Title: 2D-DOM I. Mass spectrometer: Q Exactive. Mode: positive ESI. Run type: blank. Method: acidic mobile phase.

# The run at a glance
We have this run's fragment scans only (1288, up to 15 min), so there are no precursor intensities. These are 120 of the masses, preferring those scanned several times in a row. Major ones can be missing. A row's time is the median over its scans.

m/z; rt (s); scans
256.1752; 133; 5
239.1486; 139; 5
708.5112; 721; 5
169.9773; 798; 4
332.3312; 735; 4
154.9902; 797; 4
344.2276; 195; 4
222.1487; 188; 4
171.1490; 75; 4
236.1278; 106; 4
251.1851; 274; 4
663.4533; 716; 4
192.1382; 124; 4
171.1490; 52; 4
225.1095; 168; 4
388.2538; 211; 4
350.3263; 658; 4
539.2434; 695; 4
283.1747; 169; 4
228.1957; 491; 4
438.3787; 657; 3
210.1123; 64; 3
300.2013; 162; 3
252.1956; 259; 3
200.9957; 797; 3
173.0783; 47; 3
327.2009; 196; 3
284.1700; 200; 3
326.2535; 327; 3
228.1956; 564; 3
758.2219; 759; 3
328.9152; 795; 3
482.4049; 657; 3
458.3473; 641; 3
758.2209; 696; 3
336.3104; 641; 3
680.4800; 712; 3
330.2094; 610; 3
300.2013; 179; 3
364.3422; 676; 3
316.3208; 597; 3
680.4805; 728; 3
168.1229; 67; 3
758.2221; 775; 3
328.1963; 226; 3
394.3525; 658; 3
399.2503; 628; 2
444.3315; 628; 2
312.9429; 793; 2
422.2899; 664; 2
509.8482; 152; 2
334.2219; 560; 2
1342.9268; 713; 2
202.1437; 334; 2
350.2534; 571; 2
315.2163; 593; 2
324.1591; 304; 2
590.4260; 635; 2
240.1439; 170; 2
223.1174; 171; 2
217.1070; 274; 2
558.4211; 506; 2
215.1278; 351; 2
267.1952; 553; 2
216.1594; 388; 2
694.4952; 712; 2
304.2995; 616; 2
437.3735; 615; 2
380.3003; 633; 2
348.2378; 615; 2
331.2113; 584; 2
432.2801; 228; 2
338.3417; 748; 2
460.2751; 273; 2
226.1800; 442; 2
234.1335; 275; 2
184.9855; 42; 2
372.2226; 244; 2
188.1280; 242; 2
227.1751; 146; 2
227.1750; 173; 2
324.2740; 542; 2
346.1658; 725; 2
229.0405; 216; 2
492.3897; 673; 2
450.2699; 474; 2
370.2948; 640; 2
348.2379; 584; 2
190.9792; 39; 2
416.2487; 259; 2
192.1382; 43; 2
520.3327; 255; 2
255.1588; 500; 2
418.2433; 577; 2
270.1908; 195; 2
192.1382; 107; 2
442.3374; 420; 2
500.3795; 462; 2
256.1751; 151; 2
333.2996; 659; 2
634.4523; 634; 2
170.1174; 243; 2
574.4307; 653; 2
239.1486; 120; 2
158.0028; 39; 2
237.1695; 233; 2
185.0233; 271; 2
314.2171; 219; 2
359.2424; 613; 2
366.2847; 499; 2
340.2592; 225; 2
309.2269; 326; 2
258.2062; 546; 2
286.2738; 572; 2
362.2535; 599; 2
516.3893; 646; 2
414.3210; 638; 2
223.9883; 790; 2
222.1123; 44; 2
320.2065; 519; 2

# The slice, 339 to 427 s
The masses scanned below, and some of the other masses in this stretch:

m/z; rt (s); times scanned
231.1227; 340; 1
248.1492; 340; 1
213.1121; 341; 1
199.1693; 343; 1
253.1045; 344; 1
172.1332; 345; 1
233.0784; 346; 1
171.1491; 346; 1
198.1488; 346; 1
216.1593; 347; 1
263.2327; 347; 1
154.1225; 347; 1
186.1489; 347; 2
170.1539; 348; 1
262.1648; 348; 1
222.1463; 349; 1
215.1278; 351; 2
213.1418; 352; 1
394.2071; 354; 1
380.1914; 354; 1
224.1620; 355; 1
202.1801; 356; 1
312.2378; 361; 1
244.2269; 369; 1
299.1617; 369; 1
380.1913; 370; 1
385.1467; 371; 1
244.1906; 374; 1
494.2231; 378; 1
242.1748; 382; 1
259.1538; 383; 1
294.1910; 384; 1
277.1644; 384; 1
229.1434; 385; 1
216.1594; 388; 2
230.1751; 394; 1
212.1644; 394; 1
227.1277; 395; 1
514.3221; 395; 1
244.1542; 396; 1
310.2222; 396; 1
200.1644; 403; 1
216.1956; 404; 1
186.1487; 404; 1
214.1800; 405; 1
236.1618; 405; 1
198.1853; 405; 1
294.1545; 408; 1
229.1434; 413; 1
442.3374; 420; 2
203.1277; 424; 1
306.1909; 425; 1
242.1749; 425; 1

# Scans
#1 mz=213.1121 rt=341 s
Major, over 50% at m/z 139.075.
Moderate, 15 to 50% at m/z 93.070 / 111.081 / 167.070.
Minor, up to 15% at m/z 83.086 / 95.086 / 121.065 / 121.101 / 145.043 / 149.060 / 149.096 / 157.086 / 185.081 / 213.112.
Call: Ion C11H17O4+, likely [M+H]+ of C11H16O4; structure open. (p = 0.92).
Fragment ions: m/z 213.112 C11H17O4+ (precursor); m/z 167.070 C9H11O3+; m/z 149.096 C10H13O+; m/z 149.060 C9H9O2+; m/z 139.075 C8H11O2+; m/z 121.065 C8H9O+; m/z 111.081 C7H11O+; m/z 93.070 C7H9+; m/z 83.086 C6H11+

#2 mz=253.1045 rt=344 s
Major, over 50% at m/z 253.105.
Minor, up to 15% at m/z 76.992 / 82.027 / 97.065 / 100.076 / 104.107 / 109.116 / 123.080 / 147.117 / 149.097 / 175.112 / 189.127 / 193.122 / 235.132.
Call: Ion formula C11H18NaO5+; adduct and structure open. This ion alone may not settle the call.

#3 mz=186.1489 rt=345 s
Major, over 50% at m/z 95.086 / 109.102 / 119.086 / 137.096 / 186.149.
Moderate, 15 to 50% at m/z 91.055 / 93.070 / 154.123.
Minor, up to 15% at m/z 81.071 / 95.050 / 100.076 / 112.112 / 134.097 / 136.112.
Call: Ion formula C10H20NO2+; adduct and structure open. (p = 1.00).
Fragment ions: m/z 186.149 C10H20NO2+ (precursor); m/z 154.123 C9H16NO+; m/z 137.096 C9H13O+; m/z 136.112 C9H14N+; m/z 134.097 C9H12N+; m/z 119.086 C9H11+; m/z 112.112 C7H14N+; m/z 109.102 C8H13+; m/z 100.076 C5H10NO+; m/z 95.086 C7H11+; m/z 93.070 C7H9+; m/z 91.055 C7H7+; m/z 81.071 C6H9+

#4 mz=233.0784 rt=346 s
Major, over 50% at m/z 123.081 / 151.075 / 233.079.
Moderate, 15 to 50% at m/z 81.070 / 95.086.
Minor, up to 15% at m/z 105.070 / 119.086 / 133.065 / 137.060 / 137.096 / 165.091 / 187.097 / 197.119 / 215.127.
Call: Ion C11H14NaO4+, likely [M+Na]+ of C11H14O4; structure open. (p = 0.93). Class: Benzene and substituted derivatives. This ion alone may not settle the call.
Fragment ions: m/z 233.079 C11H14NaO4+ (precursor); m/z 165.091 C10H13O2+; m/z 151.075 C9H11O2+; m/z 137.096 C9H13O+; m/z 137.060 C8H9O2+; m/z 133.065 C9H9O+; m/z 123.081 C8H11O+; m/z 119.086 C9H11+; m/z 105.070 C8H9+; m/z 95.086 C7H11+; m/z 81.070 C6H9+

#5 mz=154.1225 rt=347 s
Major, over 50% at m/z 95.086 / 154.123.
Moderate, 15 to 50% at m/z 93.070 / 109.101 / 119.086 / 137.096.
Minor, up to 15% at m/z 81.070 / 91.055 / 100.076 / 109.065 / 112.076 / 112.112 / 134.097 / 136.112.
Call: Ion formula C9H16NO+; adduct and structure open. (p = 1.00).
Fragment ions: m/z 154.123 C9H16NO+ (precursor); m/z 137.096 C9H13O+; m/z 136.112 C9H14N+; m/z 119.086 C9H11+; m/z 112.112 C7H14N+; m/z 109.101 C8H13+; m/z 100.076 C5H10NO+; m/z 95.086 C7H11+; m/z 93.070 C7H9+; m/z 91.055 C7H7+; m/z 81.070 C6H9+

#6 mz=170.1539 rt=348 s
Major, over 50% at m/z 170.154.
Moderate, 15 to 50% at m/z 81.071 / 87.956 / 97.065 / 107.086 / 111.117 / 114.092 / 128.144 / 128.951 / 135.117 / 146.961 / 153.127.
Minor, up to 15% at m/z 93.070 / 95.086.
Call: Ion formula C10H20NO+; adduct and structure open. (p = 1.00).
Fragment ions: m/z 170.154 C10H20NO+ (precursor); m/z 153.127 C10H17O+; m/z 135.117 C10H15+; m/z 128.144 C8H18N+; m/z 114.092 C6H12NO+; m/z 111.117 C8H15+; m/z 107.086 C8H11+; m/z 97.065 C6H9O+; m/z 95.086 C7H11+; m/z 93.070 C7H9+; m/z 81.071 C6H9+

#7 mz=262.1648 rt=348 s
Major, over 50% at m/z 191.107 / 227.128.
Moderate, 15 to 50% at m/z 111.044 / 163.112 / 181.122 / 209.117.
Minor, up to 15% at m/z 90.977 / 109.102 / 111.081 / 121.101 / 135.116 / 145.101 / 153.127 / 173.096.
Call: Ion C12H24NO5+, likely [M+NH4]+ of C12H20O5; structure open. (p = 0.98).
Fragment ions: m/z 227.128 C12H19O4+; m/z 209.117 C12H17O3+; m/z 191.107 C12H15O2+; m/z 181.122 C11H17O2+; m/z 173.096 C12H13O+; m/z 163.112 C11H15O+; m/z 153.127 C10H17O+; m/z 145.101 C11H13+; m/z 135.116 C10H15+; m/z 121.101 C9H13+; m/z 111.044 C6H7O2+; m/z 109.102 C8H13+

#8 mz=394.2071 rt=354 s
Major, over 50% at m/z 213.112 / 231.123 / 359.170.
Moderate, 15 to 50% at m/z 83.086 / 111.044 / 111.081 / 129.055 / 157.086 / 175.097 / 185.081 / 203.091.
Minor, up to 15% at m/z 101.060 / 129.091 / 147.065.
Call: Ion C17H32NO9+, likely [M+NH4]+ of C17H28O9; structure open. (p = 0.95).
Fragment ions: m/z 359.170 C17H27O8+; m/z 231.123 C11H19O5+; m/z 213.112 C11H17O4+; m/z 203.091 C9H15O5+; m/z 185.081 C9H13O4+; m/z 175.097 C8H15O4+; m/z 157.086 C8H13O3+; m/z 147.065 C6H11O4+; m/z 129.091 C7H13O2+; m/z 129.055 C6H9O3+; m/z 111.081 C7H11O+; m/z 111.044 C6H7O2+; m/z 101.060 C5H9O2+; m/z 83.086 C6H11+

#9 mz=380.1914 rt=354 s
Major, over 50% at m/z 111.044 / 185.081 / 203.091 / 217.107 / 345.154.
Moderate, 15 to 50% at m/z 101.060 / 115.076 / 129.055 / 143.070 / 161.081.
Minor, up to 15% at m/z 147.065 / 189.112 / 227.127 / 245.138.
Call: Ion C16H30NO9+, likely [M+NH4]+ of C16H26O9; structure open. (p = 0.97).
Fragment ions: m/z 345.154 C16H25O8+; m/z 227.127 C12H19O4+; m/z 217.107 C10H17O5+; m/z 203.091 C9H15O5+; m/z 189.112 C9H17O4+; m/z 185.081 C9H13O4+; m/z 161.081 C7H13O4+; m/z 147.065 C6H11O4+; m/z 143.070 C7H11O3+; m/z 129.055 C6H9O3+; m/z 115.076 C6H11O2+; m/z 111.044 C6H7O2+; m/z 101.060 C5H9O2+

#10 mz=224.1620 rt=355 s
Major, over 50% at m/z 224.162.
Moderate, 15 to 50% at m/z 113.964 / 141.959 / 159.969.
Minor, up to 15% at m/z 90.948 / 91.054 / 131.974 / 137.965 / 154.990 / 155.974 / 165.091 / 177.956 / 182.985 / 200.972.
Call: Ion formula C11H23NNaO2+; adduct and structure open. This ion alone may not settle the call.

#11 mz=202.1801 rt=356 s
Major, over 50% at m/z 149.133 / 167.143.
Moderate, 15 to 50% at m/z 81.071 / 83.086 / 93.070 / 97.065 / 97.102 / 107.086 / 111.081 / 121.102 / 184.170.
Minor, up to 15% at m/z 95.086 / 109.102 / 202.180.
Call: Ion formula C11H24NO2+; adduct and structure open. (p = 1.00).
Fragment ions: m/z 202.180 C11H24NO2+ (precursor); m/z 184.170 C11H22NO+; m/z 167.143 C11H19O+; m/z 149.133 C11H17+; m/z 121.102 C9H13+; m/z 111.081 C7H11O+; m/z 109.102 C8H13+; m/z 107.086 C8H11+; m/z 97.102 C7H13+; m/z 97.065 C6H9O+; m/z 95.086 C7H11+; m/z 93.070 C7H9+; m/z 83.086 C6H11+; m/z 81.071 C6H9+

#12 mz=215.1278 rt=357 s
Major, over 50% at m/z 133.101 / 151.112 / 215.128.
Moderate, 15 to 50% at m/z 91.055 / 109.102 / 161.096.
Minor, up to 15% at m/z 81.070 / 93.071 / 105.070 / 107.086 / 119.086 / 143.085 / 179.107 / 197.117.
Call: Tentative: 2-Undecenedioic acid (C11H18O4, [M+H]+), C(CC=CC(=O)O)CCCCCC(=O)O, or a close isomer. Lipid shorthand: FA 11:2;O2.
Fragment ions: m/z 215.128 C11H19O4+ (precursor); m/z 151.112 C10H15O+; m/z 133.101 C10H13+; m/z 109.102 C8H13+; m/z 107.086 C8H11+; m/z 105.070 C8H9+; m/z 93.071 C7H9+; m/z 91.055 C7H7+; m/z 81.070 C6H9+

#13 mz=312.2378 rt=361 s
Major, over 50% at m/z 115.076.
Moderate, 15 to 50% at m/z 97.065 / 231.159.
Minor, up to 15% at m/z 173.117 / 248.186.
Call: Small ions: 97.065 C6H9O+. No confident formula. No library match.

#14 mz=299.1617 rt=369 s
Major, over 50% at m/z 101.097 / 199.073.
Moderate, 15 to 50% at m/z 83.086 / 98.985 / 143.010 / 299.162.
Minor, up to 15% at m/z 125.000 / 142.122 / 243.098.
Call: Tentative: Bis(2-butoxyethyl) hydrogen phosphate (C12H27O6P, [M+H]+), C(CC)COCCOP(=O)(O)OCCOCCCC, or a close isomer.
Fragment ions: m/z 299.162 C12H28O6P+ (precursor); m/z 199.073 C6H16O5P+; m/z 143.010 C2H8O5P+; m/z 101.097 C6H13O+; m/z 98.985 H4O4P+; m/z 83.086 C6H11+

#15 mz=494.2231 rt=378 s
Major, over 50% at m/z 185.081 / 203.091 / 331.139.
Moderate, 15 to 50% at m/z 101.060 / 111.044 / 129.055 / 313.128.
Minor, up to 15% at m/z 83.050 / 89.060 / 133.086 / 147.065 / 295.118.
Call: [M+NH4]+ of C21H32O12; best candidate, uncertain: O=C(O)CCCCC(=O)OCC(COC(=O)CCCCC(=O)O)OC(=O)CCCCC(=O)O. (p = 0.70).
Possible structures for C21H32O12 [M+NH4]+ (probability): O=C(O)CCCCC(=O)OCC(COC(=O)CCCCC(=O)O)OC(=O)CCCCC(=O)O, p=0.70; something else, p=0.30
Fragment ions: m/z 331.139 C15H23O8+; m/z 313.128 C15H21O7+; m/z 203.091 C9H15O5+; m/z 185.081 C9H13O4+; m/z 147.065 C6H11O4+; m/z 129.055 C6H9O3+; m/z 111.044 C6H7O2+; m/z 101.060 C5H9O2+; m/z 89.060 C4H9O2+; m/z 83.050 C5H7O+

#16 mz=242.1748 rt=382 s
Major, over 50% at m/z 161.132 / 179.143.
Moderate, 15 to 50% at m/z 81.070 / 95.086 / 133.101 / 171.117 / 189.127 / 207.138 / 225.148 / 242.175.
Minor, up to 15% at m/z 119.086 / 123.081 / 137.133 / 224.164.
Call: Ion formula C13H24NO3+; adduct and structure open. (p = 0.99).
Fragment ions: m/z 242.175 C13H24NO3+ (precursor); m/z 224.164 C13H22NO2+; m/z 207.138 C13H19O2+; m/z 189.127 C13H17O+; m/z 179.143 C12H19O+; m/z 171.117 C13H15+; m/z 161.132 C12H17+; m/z 137.133 C10H17+; m/z 133.101 C10H13+; m/z 123.081 C8H11O+; m/z 119.086 C9H11+; m/z 95.086 C7H11+; m/z 81.070 C6H9+

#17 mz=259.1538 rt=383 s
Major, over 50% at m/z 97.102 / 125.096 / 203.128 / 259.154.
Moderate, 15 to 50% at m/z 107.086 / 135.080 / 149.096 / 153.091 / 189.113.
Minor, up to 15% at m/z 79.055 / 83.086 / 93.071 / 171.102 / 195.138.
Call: Ion formula C13H23O5+; adduct and structure open. May be an in-source fragment. (p = 1.00).
Fragment ions: m/z 259.154 C13H23O5+ (precursor); m/z 203.128 C10H19O4+; m/z 195.138 C12H19O2+; m/z 189.113 C9H17O4+; m/z 171.102 C9H15O3+; m/z 153.091 C9H13O2+; m/z 149.096 C10H13O+; m/z 135.080 C9H11O+; m/z 125.096 C8H13O+; m/z 107.086 C8H11+; m/z 97.102 C7H13+; m/z 93.071 C7H9+; m/z 83.086 C6H11+; m/z 79.055 C6H7+

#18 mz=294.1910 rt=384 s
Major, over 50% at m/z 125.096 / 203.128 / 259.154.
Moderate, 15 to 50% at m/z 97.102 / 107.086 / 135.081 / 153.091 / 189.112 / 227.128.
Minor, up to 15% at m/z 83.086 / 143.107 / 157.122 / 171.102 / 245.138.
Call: Ion C13H28NO6+, likely [M+NH4]+ of C13H24O6; structure open. (p = 0.99).
Possible structures for C13H24O6 [M+NH4]+ (probability): 9-O-(2,3-dihydroxypropyl) 1-O-methyl nonanedioate, COC(=O)CCCCCCCC(=O)OCC(O)CO (in silico), p=0.09; COC(=O)CCCCCCCC(=O)OC(CO)CO (in silico), p=0.03; something else, p=0.88
Fragment ions: m/z 259.154 C13H23O5+; m/z 245.138 C12H21O5+; m/z 227.128 C12H19O4+; m/z 203.128 C10H19O4+; m/z 189.112 C9H17O4+; m/z 157.122 C9H17O2+; m/z 153.091 C9H13O2+; m/z 143.107 C8H15O2+; m/z 135.081 C9H11O+; m/z 125.096 C8H13O+; m/z 107.086 C8H11+; m/z 97.102 C7H13+; m/z 83.086 C6H11+

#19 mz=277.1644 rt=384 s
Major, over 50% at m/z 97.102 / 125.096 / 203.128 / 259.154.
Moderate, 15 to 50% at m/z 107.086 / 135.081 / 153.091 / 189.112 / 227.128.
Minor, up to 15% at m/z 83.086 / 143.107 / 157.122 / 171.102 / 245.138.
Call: Elutes with scan 18, and the two masses fit one molecule, C13H24O6, as [M+NH4]+ there and [M+H]+ here. The ion is then C13H25O6+.
Possible structures for C13H24O6 [M+H]+ (probability): 9-O-(2,3-dihydroxypropyl) 1-O-methyl nonanedioate, COC(=O)CCCCCCCC(=O)OCC(O)CO (in silico), p=0.14; something else, p=0.86
Fragment ions: m/z 259.154 C13H23O5+; m/z 245.138 C12H21O5+; m/z 227.128 C12H19O4+; m/z 203.128 C10H19O4+; m/z 189.112 C9H17O4+; m/z 171.102 C9H15O3+; m/z 157.122 C9H17O2+; m/z 143.107 C8H15O2+; m/z 135.081 C9H11O+; m/z 125.096 C8H13O+; m/z 107.086 C8H11+; m/z 97.102 C7H13+; m/z 83.086 C6H11+

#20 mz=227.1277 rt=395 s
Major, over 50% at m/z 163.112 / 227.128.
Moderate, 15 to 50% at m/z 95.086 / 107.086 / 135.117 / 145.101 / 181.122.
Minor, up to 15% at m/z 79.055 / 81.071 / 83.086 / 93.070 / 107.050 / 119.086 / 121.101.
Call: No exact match. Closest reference: Dihydroactinidiolide, CC1(C)CCCC2(C)OC(=O)C=C12 ([M+H]+ 181.1223), shifted by +46.0055 (+CH2O2). So [M+H]+ of C12H18O4. Treat the relationship as a lead only.
Fragment ions: m/z 227.128 C12H19O4+ (precursor); m/z 181.122 C11H17O2+; m/z 163.112 C11H15O+; m/z 145.101 C11H13+; m/z 135.117 C10H15+; m/z 121.101 C9H13+; m/z 119.086 C9H11+; m/z 107.086 C8H11+; m/z 107.050 C7H7O+; m/z 95.086 C7H11+; m/z 93.070 C7H9+; m/z 81.071 C6H9+; m/z 79.055 C6H7+

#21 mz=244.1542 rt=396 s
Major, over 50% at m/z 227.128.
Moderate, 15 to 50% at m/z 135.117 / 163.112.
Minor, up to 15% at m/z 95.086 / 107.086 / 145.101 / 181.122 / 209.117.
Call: Comes out with scan 20, and together they fit one molecule, C12H18O4, as [M+H]+ there and [M+NH4]+ here. That would make the ion C12H22NO4+.
Fragment ions: m/z 227.128 C12H19O4+; m/z 181.122 C11H17O2+; m/z 163.112 C11H15O+; m/z 145.101 C11H13+; m/z 135.117 C10H15+; m/z 95.086 C7H11+

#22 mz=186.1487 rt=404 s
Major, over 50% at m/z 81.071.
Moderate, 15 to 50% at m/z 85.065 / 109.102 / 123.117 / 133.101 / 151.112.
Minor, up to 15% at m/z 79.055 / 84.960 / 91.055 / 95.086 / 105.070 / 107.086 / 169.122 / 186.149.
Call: Ion formula C10H20NO2+; adduct and structure open. (p = 1.00).
Fragment ions: m/z 186.149 C10H20NO2+ (precursor); m/z 169.122 C10H17O2+; m/z 151.112 C10H15O+; m/z 133.101 C10H13+; m/z 123.117 C9H15+; m/z 109.102 C8H13+; m/z 107.086 C8H11+; m/z 105.070 C8H9+; m/z 95.086 C7H11+; m/z 91.055 C7H7+; m/z 85.065 C5H9O+; m/z 81.071 C6H9+

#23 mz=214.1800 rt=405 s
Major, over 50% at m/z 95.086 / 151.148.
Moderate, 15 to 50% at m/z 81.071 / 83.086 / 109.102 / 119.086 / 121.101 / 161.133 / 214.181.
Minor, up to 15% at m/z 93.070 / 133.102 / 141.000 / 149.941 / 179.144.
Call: Ion formula C12H24NO2+; adduct and structure open. (p = 0.99).
Fragment ions: m/z 214.181 C12H24NO2+ (precursor); m/z 179.144 C12H19O+; m/z 161.133 C12H17+; m/z 151.148 C11H19+; m/z 133.102 C10H13+; m/z 121.101 C9H13+; m/z 119.086 C9H11+; m/z 109.102 C8H13+; m/z 95.086 C7H11+; m/z 93.070 C7H9+; m/z 83.086 C6H11+; m/z 81.071 C6H9+

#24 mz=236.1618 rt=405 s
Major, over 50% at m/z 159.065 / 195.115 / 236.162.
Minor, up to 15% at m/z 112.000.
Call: Ion formula C12H23NNaO2+; adduct and structure open. This ion alone may not settle the call. Much of the strong signal is not assigned to this ion.

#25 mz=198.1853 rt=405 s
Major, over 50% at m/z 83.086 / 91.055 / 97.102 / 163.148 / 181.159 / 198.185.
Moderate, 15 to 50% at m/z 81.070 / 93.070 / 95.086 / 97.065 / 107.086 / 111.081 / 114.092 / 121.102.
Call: Ion formula C12H24NO+; adduct and structure open. (p = 1.00).
Fragment ions: m/z 198.185 C12H24NO+ (precursor); m/z 181.159 C12H21O+; m/z 163.148 C12H19+; m/z 121.102 C9H13+; m/z 114.092 C6H12NO+; m/z 111.081 C7H11O+; m/z 107.086 C8H11+; m/z 97.102 C7H13+; m/z 97.065 C6H9O+; m/z 95.086 C7H11+; m/z 93.070 C7H9+; m/z 91.055 C7H7+; m/z 83.086 C6H11+; m/z 81.070 C6H9+

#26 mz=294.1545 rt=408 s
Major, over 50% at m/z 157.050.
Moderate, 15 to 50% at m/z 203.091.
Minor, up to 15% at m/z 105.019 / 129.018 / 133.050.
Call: C12H20O7, seen as [M+NH4]+. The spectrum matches Triethyl citrate, CCOC(=O)CC(O)(CC(=O)OCC)C(=O)OCC (MSI level 2). A positional isomer or stereoisomer could give the same spectrum.
Fragment ions: m/z 203.091 C9H15O5+; m/z 157.050 C7H9O4+; m/z 133.050 C5H9O4+; m/z 129.018 C5H5O4+; m/z 105.019 C3H5O4+

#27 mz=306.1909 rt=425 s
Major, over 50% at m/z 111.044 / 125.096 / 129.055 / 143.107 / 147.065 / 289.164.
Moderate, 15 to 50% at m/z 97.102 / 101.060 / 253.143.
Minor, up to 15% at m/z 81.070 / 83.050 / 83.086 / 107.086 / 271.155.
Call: Tentatively Mono(2-ethyl-5-carboxypentyl) adipate, CCC(CCCC(=O)O)COC(=O)CCCCC(=O)O or a related isomer (C14H24O6, [M+NH4]+). (p = 0.51).
Possible structures for C14H24O6 [M+NH4]+ (probability): Mono(2-ethyl-5-carboxypentyl) adipate, CCC(CCCC(=O)O)COC(=O)CCCCC(=O)O, p=0.11; 2-hydroxy-2-(4-hydroxyheptyl)-1,3-dioxonane-4,9-dione, CCCC(O)CCCC1(O)OC(=O)CCCCC(=O)O1, p=0.04; something else, p=0.85
Fragment ions: m/z 289.164 C14H25O6+; m/z 271.155 C14H23O5+; m/z 253.143 C14H21O4+; m/z 147.065 C6H11O4+; m/z 143.107 C8H15O2+; m/z 129.055 C6H9O3+; m/z 125.096 C8H13O+; m/z 111.044 C6H7O2+; m/z 107.086 C8H11+; m/z 101.060 C5H9O2+; m/z 97.102 C7H13+; m/z 83.086 C6H11+; m/z 83.050 C5H7O+

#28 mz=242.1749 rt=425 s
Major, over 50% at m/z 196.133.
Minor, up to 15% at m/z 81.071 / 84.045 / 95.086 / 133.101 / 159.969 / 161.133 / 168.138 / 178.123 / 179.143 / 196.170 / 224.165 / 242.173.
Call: Ion C13H24NO3+, likely [M+H]+ of C13H23NO3; structure open. (p = 0.83).
Fragment ions: m/z 242.173 C13H24NO3+ (precursor); m/z 224.165 C13H22NO2+; m/z 196.170 C12H22NO+; m/z 196.133 C11H18NO2+; m/z 179.143 C12H19O+; m/z 168.138 C10H18NO+; m/z 161.133 C12H17+; m/z 95.086 C7H11+; m/z 84.045 C4H6NO+; m/z 81.071 C6H9+

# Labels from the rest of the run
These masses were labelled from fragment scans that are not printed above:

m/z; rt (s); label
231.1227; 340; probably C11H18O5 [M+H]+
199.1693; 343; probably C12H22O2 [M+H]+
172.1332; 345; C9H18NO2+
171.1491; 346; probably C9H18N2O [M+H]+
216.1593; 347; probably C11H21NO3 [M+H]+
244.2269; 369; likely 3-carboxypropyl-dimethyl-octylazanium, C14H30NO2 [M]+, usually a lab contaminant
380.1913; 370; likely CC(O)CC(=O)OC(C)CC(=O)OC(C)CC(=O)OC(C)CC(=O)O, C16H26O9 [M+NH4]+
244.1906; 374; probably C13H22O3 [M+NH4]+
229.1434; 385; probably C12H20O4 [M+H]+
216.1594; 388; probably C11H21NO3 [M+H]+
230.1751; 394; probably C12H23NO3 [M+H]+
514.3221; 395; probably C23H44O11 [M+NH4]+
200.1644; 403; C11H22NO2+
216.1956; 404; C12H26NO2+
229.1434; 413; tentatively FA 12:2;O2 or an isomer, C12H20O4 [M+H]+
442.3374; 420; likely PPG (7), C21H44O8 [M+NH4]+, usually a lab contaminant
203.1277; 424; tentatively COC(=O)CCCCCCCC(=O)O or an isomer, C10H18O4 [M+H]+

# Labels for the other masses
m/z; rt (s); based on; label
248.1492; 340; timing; probably [M+NH4]+ of the molecule that gives 231.1227 (C11H18O5)
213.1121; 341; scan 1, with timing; probably [M+H-H2O]+ of the molecule that gives 231.1227 (C11H18O5)
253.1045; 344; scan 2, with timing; probably [M+Na]+ of the molecule that gives 231.1227 (C11H18O5)
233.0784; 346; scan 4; probably C11H14O4 [M+Na]+
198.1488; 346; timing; probably [M+H-H2O]+ of the molecule that gives 216.1593 (C11H21NO3)
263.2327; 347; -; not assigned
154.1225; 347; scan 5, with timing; probably [M+H-NH3]+ of the molecule that gives 171.1491 (C9H18N2O)
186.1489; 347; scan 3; C10H20NO2+
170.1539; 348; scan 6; C10H20NO+
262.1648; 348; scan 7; probably C12H20O5 [M+NH4]+
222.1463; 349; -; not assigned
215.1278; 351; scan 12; tentatively 2-Undecenedioic acid or an isomer, C11H18O4 [M+H]+
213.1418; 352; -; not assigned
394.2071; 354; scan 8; probably C17H28O9 [M+NH4]+
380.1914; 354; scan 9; probably C16H26O9 [M+NH4]+
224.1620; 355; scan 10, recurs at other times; probably C11H23NNaO2+ (perhaps background, or a peak's tail)
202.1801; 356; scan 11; C11H24NO2+
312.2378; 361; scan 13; not assigned
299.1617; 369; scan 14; tentatively Bis(2-butoxyethyl) hydrogen phosphate or an isomer, C12H27O6P [M+H]+, usually a lab contaminant
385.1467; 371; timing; probably [M+Na]+ of the molecule that gives 380.1913 (C16H26O9)
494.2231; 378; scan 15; tentatively O=C(O)CCCCC(=O)OCC(COC(=O)CCCCC(=O)O)OC(=O)CCCCC(=O)O, C21H32O12 [M+NH4]+, usually a lab contaminant
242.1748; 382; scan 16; C13H24NO3+
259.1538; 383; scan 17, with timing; probably [M+H-H2O]+ of the molecule that gives 277.1644 (C13H24O6)
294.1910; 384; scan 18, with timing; probably [M+NH4]+ of the molecule that gives 277.1644 (C13H24O6)
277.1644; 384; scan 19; probably C13H24O6 [M+H]+
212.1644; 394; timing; probably [M+H-H2O]+ of the molecule that gives 230.1751 (C12H23NO3)
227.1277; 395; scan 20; probably C12H18O4 [M+H]+
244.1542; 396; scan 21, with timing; probably [M+NH4]+ of the molecule that gives 227.1277 (C12H18O4)
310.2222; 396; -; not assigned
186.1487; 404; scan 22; C10H20NO2+
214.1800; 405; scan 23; C12H24NO2+
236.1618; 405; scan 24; probably C12H23NNaO2+ (the spectrum may be mixed)
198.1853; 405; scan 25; C12H24NO+
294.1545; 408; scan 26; putatively Triethyl citrate, C12H20O7 [M+NH4]+, usually a lab contaminant
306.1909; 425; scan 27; tentatively Mono(2-ethyl-5-carboxypentyl) adipate or an isomer, C14H24O6 [M+NH4]+, usually a lab contaminant
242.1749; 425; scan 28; probably C13H23NO3 [M+H]+

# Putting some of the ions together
- At 340 s, 4 masses probably come from one molecule, C11H18O5: 231.1227 [M+H]+, 253.1045 [M+Na]+, 248.1492 [M+NH4]+ and 213.1121 [M+H-H2O]+.
- At 346 s, 2 masses probably come from one molecule, C9H18N2O: 171.1491 [M+H]+ and 154.1225 [M+H-NH3]+.
- At 347 s, 2 masses probably come from one molecule, C11H21NO3: 216.1593 [M+H]+ and 198.1488 [M+H-H2O]+.
- At 370 s, 2 masses probably come from one molecule, likely CC(O)CC(=O)OC(C)CC(=O)OC(C)CC(=O)OC(C)CC(=O)O (C16H26O9): 380.1913 [M+NH4]+ and 385.1467 [M+Na]+.
- At 384 s, 3 masses probably come from one molecule, C13H24O6: 277.1644 [M+H]+, 294.1910 [M+NH4]+ and 259.1538 [M+H-H2O]+.
- At 394 s, 2 masses probably come from one molecule, C12H23NO3: 230.1751 [M+H]+ and 212.1644 [M+H-H2O]+.
- At 395 s, 2 masses probably come from one molecule, C12H18O4: 227.1277 [M+H]+ and 244.1542 [M+NH4]+.